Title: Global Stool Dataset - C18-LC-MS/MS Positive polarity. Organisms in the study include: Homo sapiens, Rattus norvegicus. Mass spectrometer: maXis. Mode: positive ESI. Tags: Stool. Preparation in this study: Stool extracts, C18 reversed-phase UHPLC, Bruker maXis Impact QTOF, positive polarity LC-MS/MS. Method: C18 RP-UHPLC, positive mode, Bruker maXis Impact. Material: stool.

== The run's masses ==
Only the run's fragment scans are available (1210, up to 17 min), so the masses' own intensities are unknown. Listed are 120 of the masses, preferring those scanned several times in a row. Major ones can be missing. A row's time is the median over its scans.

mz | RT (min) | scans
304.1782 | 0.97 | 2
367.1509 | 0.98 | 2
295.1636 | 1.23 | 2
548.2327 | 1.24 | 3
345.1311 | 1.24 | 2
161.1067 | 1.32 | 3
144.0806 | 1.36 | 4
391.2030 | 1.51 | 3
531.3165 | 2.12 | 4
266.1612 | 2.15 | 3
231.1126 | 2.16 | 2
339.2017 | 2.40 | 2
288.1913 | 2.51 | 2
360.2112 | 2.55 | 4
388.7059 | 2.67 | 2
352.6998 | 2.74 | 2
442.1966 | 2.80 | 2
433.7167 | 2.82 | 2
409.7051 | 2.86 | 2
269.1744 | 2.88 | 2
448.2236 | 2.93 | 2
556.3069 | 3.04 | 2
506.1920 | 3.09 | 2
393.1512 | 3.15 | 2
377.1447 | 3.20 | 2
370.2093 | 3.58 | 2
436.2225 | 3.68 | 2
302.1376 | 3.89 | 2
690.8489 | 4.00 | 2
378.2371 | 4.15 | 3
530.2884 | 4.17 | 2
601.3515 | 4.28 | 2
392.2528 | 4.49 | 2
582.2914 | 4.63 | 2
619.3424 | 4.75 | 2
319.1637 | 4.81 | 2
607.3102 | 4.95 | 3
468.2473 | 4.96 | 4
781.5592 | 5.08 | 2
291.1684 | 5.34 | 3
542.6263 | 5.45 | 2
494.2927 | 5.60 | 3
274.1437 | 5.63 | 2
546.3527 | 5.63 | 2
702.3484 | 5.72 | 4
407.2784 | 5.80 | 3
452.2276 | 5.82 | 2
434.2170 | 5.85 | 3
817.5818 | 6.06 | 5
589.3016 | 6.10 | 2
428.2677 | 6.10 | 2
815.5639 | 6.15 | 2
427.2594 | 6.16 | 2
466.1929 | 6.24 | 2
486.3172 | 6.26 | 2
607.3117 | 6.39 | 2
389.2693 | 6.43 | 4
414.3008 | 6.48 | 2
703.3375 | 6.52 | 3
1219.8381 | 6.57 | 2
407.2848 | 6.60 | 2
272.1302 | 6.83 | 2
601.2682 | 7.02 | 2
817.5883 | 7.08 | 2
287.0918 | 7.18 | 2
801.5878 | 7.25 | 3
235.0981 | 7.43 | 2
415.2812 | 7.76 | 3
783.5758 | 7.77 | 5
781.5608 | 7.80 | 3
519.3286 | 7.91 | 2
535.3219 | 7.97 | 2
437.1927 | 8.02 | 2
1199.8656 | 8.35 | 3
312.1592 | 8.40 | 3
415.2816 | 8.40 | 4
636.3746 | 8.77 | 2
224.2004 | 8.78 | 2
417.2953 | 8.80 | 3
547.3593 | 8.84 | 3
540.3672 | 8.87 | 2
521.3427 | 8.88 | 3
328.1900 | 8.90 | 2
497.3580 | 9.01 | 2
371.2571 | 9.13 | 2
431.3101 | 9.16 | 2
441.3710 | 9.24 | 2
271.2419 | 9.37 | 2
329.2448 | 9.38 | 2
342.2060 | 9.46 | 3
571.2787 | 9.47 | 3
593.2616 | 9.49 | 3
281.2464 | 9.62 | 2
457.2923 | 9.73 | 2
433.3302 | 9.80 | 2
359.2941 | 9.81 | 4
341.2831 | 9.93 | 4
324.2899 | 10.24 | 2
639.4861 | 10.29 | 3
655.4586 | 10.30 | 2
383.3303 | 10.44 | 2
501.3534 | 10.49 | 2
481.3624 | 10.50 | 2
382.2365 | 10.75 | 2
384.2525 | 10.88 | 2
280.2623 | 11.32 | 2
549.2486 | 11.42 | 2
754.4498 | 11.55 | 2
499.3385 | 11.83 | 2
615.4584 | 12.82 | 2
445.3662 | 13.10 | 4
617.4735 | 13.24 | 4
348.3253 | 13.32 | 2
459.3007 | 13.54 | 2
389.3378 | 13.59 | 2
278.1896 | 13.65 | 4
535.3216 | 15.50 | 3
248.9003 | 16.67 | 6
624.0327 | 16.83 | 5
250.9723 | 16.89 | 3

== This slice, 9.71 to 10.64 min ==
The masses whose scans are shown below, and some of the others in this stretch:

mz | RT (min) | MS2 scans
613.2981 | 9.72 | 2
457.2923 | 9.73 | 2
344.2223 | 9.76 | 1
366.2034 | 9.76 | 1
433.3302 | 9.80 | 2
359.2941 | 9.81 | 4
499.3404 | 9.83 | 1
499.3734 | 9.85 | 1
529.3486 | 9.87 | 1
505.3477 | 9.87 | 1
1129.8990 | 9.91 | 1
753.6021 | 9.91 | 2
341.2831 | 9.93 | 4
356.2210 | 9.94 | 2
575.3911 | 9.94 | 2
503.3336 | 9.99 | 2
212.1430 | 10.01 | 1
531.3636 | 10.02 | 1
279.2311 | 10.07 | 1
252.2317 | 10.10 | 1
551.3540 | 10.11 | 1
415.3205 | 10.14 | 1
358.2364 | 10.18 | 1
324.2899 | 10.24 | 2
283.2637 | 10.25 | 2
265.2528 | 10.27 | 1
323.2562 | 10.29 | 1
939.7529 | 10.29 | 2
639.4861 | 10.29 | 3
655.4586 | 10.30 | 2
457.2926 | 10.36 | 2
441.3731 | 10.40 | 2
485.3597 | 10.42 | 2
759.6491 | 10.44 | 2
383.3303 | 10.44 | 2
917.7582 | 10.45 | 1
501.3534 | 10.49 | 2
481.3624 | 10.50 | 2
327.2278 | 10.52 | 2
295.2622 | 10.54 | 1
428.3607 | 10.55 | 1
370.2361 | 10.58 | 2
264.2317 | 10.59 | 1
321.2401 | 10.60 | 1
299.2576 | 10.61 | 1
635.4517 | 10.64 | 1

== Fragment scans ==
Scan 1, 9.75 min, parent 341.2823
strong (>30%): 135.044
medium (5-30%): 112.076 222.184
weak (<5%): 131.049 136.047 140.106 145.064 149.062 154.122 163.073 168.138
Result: Composition C24H37O+; not identified further. A better scan would help confirm this. Some main peaks are unassigned, so the spectrum may be mixed.

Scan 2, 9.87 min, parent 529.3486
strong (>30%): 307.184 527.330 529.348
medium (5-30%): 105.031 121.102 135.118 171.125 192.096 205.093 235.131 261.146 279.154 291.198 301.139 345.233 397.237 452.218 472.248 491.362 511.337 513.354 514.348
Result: Tentative composition C30H50NaO6+. The call may need more than this one scan.

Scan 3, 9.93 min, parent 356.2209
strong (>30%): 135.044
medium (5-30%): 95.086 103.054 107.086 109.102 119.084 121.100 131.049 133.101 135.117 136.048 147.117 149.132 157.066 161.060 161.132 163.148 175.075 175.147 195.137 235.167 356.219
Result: Composition C22H30NO3+; not identified further. Estimated probability 1.00. Likely class: Benzodioxoles.
Assigned peaks:
356.219: C22H30NO3+ (precursor)
235.167: C15H23O2+
195.137: C12H19O2+
175.147: C13H19+
175.075: C11H11O2+
163.148: C12H19+
161.132: C12H17+
161.060: C10H9O2+
157.066: C11H9O+
149.132: C11H17+
147.117: C11H15+
135.117: C10H15+
135.044: C8H7O2+
133.101: C10H13+
131.049: C9H7O+
121.100: C9H13+
119.084: C9H11+
109.102: C8H13+
107.086: C8H11+
103.054: C8H7+
95.086: C7H11+

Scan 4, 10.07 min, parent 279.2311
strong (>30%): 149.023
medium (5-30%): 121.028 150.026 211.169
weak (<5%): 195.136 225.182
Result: Tentative composition C18H31O2+. Another ion of the same compound would help confirm this. Some main peaks are unassigned, so the spectrum may be mixed.

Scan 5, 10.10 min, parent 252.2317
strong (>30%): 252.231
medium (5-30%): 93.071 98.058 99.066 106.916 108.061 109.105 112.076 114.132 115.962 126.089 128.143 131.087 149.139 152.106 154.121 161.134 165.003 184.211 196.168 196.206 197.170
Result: A weak lead: FA 12:2 amide of isobutylamine, C16H29NO, [M+H]+.

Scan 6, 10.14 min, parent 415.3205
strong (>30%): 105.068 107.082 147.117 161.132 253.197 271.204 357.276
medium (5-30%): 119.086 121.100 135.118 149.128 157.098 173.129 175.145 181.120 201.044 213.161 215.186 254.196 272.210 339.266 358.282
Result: Composition C27H43O3+; not identified further. Estimated probability 0.96.
Assigned peaks:
357.276: C24H37O2+ (loss of C3H6O)
339.266: C24H35O+ (loss of C3H8O2)
271.204: C19H27O+
253.197: C19H25+
213.161: C16H21+
181.120: C11H17O2+
161.132: C12H17+
147.117: C11H15+
135.118: C10H15+
121.100: C9H13+
119.086: C9H11+
105.068: C8H9+

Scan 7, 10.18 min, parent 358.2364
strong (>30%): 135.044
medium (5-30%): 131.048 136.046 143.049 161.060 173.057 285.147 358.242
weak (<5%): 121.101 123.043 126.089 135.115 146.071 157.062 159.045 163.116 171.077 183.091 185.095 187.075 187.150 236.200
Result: Composition C22H32NO3+; not identified further. Estimated probability 0.96. Likely class: Benzodioxoles.
Assigned peaks:
285.147: C18H21O3+ (loss of C4H11N)
236.200: C15H26NO+
187.075: C12H11O2+
185.095: C13H13O+
161.060: C10H9O2+
159.045: C10H7O2+
143.049: C10H7O+
135.115: C10H15+
135.044: C8H7O2+
131.048: C9H7O+

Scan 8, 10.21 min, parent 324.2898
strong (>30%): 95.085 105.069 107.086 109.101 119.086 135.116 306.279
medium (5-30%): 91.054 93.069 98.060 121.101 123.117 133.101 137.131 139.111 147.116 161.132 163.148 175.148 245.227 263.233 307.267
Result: A weak lead: NAE 18:2, C20H37NO2, [M+H]+. Estimated probability 0.53.
Assigned peaks:
306.279: C20H36NO+ (loss of H2O)
263.233: C18H31O+ (loss of C2H7NO)
245.227: C18H29+
175.148: C13H19+
163.148: C12H19+
161.132: C12H17+
147.116: C11H15+
139.111: C9H15O+
137.131: C10H17+
135.116: C10H15+
133.101: C10H13+
123.117: C9H15+
121.101: C9H13+
119.086: C9H11+
109.101: C8H13+
107.086: C8H11+
105.069: C8H9+
98.060: C5H8NO+
95.085: C7H11+
93.069: C7H9+
91.054: C7H7+

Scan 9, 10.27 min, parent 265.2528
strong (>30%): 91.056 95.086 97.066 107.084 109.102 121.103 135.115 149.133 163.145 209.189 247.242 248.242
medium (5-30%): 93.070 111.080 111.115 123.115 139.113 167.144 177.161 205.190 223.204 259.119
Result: Composition C18H33O+; not identified further. Estimated probability 1.00.
Assigned peaks:
247.242: C18H31+ (loss of H2O)
223.204: C15H27O+ (loss of C3H6)
209.189: C14H25O+ (loss of C4H8)
167.144: C11H19O+ (loss of C7H14)
149.133: C11H17+
135.115: C10H15+
123.115: C9H15+
111.080: C7H11O+
109.102: C8H13+
107.084: C8H11+
97.066: C6H9O+
95.086: C7H11+
93.070: C7H9+

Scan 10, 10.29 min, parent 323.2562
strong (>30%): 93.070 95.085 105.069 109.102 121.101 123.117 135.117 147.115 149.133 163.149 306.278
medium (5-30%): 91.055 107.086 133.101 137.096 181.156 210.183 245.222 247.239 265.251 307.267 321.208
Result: Composition C20H35O3+; not identified further. A better scan would help confirm this. Estimated probability 0.96.
Assigned peaks:
265.251: C18H33O+ (loss of C2H2O2)
247.239: C18H31+ (loss of C2H4O3)
163.149: C12H19+
149.133: C11H17+
147.115: C11H15+
137.096: C9H13O+
135.117: C10H15+
133.101: C10H13+
123.117: C9H15+
121.101: C9H13+
109.102: C8H13+
107.086: C8H11+
105.069: C8H9+
95.085: C7H11+
93.070: C7H9+
91.055: C7H7+

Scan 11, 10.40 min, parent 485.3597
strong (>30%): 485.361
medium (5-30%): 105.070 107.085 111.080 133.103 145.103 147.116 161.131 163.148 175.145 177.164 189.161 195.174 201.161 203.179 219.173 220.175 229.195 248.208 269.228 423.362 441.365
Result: Tentative composition C31H49O4+. A better scan would help confirm this. Estimated probability 0.74.
Assigned peaks:
485.361: C31H49O4+ (precursor)
423.362: C30H47O+ (loss of CH2O3)
269.228: C20H29+
229.195: C17H25+
219.173: C15H23O+
203.179: C15H23+
195.174: C13H23O+
189.161: C14H21+
177.164: C13H21+
163.148: C12H19+
161.131: C12H17+
147.116: C11H15+
111.080: C7H11O+
107.085: C8H11+
105.070: C8H9+

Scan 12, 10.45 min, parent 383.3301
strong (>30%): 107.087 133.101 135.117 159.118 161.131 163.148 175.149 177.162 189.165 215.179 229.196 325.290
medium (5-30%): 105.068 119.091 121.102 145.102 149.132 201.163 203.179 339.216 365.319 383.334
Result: Likely formula C27H42O ([M+H]+, ion C27H43O+). Estimated probability 0.77. Likely class: Steroids and steroid derivatives.
Assigned peaks:
383.334: C27H43O+ (precursor)
365.319: C27H41+ (loss of H2O)
325.290: C24H37+ (loss of C3H6O)
229.196: C17H25+
215.179: C16H23+
203.179: C15H23+
201.163: C15H21+
189.165: C14H21+
177.162: C13H21+
175.149: C13H19+
163.148: C12H19+
161.131: C12H17+
159.118: C12H15+
149.132: C11H17+
145.102: C11H13+
135.117: C10H15+
133.101: C10H13+
121.102: C9H13+

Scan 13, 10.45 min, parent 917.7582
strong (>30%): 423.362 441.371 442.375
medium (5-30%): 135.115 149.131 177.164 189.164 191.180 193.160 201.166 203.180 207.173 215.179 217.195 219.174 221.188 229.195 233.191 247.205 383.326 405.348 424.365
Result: Composition C60H101O6+; not identified further. Estimated probability 0.97. Likely class: Prenol lipids.
Assigned peaks:
441.371: C30H49O2+
423.362: C30H47O+
405.348: C30H45+
383.326: C27H43O+
247.205: C17H27O+
233.191: C16H25O+
229.195: C17H25+
221.188: C15H25O+
219.174: C15H23O+
217.195: C16H25+
215.179: C16H23+
207.173: C14H23O+
203.180: C15H23+
193.160: C13H21O+
191.180: C14H23+
189.164: C14H21+
177.164: C13H21+
149.131: C11H17+
135.115: C10H15+

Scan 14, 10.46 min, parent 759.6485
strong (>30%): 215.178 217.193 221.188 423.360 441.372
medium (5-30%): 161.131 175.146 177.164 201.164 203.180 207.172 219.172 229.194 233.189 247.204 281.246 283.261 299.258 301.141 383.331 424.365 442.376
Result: Tentative composition C48H87O6+. Estimated probability 0.58.
Assigned peaks:
441.372: C30H49O2+
383.331: C27H43O+
301.141: C18H21O4+
299.258: C18H35O3+
283.261: C18H35O2+
281.246: C18H33O2+
247.204: C17H27O+
233.189: C16H25O+
229.194: C17H25+
221.188: C15H25O+
219.172: C15H23O+
217.193: C16H25+
215.178: C16H23+
207.172: C14H23O+
203.180: C15H23+
201.164: C15H21+
177.164: C13H21+
175.146: C13H19+
161.131: C12H17+

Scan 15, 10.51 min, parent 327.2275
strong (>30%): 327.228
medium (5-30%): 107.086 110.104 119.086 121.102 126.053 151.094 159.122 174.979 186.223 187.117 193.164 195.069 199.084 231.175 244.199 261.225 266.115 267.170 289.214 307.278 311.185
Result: Tentative composition C20H32NaO2+. A better scan would help confirm this.

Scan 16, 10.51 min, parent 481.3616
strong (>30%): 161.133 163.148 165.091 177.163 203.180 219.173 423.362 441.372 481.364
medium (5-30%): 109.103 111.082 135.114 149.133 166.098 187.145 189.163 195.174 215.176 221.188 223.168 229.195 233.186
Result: Likely formula C30H50O3 ([M+Na]+, ion C30H50NaO3+). Estimated probability 0.83.
Assigned peaks:
481.364: C30H50NaO3+ (precursor)
233.186: C14H26NaO+
229.195: C17H25+
203.180: C15H23+
195.174: C13H23O+
177.163: C13H21+
165.091: C10H13O2+
163.148: C12H19+
161.133: C12H17+
149.133: C11H17+
111.082: C7H11O+

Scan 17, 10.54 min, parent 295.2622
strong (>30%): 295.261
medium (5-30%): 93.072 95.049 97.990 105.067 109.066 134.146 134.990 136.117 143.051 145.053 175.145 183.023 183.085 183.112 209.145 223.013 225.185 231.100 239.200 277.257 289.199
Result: Tentative composition C19H35O2+.

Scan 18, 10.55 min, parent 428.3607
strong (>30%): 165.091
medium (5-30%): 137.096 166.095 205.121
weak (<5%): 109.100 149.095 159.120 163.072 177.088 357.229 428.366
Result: Tentative composition C29H47O2+. What was isolated is the M+1 isotope of that ion. Estimated probability 0.65.

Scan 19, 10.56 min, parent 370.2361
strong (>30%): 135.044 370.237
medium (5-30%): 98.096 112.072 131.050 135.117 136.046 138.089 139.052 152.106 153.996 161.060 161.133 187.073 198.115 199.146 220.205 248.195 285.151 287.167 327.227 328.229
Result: Tentative composition C23H32NO3+. Estimated probability 0.83.
Assigned peaks:
370.237: C23H32NO3+ (precursor)
220.205: C15H26N+
199.146: C15H19+
187.073: C12H11O2+
161.133: C12H17+
161.060: C10H9O2+
152.106: C9H14NO+
139.052: C11H7+
135.117: C10H15+
135.044: C8H7O2+
131.050: C9H7O+
98.096: C6H12N+

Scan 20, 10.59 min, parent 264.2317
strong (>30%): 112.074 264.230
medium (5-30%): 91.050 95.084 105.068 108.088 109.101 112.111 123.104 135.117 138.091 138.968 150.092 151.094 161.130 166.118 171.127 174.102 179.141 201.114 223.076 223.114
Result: Composition C17H30NO+; not identified further. A better scan would help confirm this.

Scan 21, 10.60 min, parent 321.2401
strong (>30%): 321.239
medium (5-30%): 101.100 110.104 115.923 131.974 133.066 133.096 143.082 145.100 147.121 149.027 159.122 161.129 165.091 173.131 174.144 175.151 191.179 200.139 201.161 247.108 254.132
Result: Tentative composition C20H33O3+. A better scan would help confirm this. Some main peaks are unassigned, so the spectrum may be mixed.

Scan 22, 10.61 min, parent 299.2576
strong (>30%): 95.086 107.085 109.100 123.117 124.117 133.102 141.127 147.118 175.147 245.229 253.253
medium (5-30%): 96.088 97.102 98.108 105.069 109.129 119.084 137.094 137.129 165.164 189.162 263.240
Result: [M+H]+ of C18H34O3; best candidate, uncertain: 10-Oxooctadecanoic acid, CCCCCCCCC(=O)CCCCCCCCC(=O)O. Estimated probability 0.58.
Assigned peaks:
253.253: C17H33O+ (loss of CH2O2)
165.164: C12H21+
147.118: C11H15+
141.127: C9H17O+
137.094: C9H13O+
133.102: C10H13+
123.117: C9H15+
119.084: C9H11+
109.100: C8H13+
107.085: C8H11+
105.069: C8H9+
97.102: C7H13+
95.086: C7H11+
Structure candidates for C18H34O3 [M+H]+, most likely first:
10-Oxooctadecanoic acid, CCCCCCCCC(=O)CCCCCCCCC(=O)O (0.58)
FA 18:1+1O, CCCCCCCCC1OC1CCCCCCCC(=O)O (0.04)
not listed (0.38)

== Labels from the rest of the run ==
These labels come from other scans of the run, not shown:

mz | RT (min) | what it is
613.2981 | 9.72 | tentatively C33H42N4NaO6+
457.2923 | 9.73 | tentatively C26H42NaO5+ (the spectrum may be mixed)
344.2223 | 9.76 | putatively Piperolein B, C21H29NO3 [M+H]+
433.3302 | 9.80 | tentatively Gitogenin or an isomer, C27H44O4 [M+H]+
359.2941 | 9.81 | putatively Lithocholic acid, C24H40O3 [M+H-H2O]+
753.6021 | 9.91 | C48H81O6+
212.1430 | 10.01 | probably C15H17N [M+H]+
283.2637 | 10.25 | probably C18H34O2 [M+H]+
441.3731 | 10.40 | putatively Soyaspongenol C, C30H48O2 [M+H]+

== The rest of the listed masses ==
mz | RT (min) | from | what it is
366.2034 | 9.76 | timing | probably [M+Na]+ of the molecule that gives 344.2223 (putatively Piperolein B)
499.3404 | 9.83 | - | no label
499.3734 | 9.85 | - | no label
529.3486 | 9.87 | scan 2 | tentatively C30H50NaO6+
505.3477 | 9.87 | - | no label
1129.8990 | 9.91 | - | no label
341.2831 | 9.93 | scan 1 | probably C24H37O+ (the spectrum may be mixed)
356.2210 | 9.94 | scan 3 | C22H30NO3+
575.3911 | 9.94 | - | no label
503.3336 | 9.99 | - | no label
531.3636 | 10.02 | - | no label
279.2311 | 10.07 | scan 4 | tentatively C18H31O2+ (the spectrum may be mixed)
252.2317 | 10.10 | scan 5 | tentatively FA 12:2 amide of isobutylamine, C16H29NO [M+H]+
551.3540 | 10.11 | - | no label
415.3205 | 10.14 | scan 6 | C27H43O3+
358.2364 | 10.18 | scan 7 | C22H32NO3+
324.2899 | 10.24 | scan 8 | tentatively NAE 18:2, C20H37NO2 [M+H]+
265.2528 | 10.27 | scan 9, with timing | probably [M+H-H2O]+ of the molecule that gives 283.2637 (C18H34O2)
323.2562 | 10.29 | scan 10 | probably C20H35O3+
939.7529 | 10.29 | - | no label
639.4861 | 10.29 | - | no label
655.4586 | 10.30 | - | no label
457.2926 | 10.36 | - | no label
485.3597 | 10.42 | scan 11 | tentatively C31H49O4+
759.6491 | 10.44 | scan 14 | tentatively C48H87O6+
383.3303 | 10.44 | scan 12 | probably C27H42O [M+H]+
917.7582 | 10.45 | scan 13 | C60H101O6+
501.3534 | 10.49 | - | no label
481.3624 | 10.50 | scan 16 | probably C30H50O3 [M+Na]+
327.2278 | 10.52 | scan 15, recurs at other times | tentatively C20H32NaO2+ (perhaps background, or a peak's tail)
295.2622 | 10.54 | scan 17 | tentatively C19H35O2+
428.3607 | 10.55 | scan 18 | perhaps an isotope peak of C29H47O2+
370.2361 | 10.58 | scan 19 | tentatively C23H32NO3+
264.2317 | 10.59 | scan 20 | probably C17H30NO+
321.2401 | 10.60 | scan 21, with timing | tentatively C20H33O3+ (the spectrum may be mixed), though it may just be [M+Na]+ of the molecule that gives 299.2576 (tentatively 10-Oxooctadecanoic acid)
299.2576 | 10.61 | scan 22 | tentatively 10-Oxooctadecanoic acid, C18H34O3 [M+H]+
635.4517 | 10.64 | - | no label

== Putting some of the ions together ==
- At 9.76 min, 2 masses probably come from one molecule, putatively Piperolein B (C21H29NO3): 344.2223 [M+H]+ and 366.2034 [M+Na]+.
- At 10.25 min, 2 masses probably come from one molecule, C18H34O2: 283.2637 [M+H]+ and 265.2528 [M+H-H2O]+.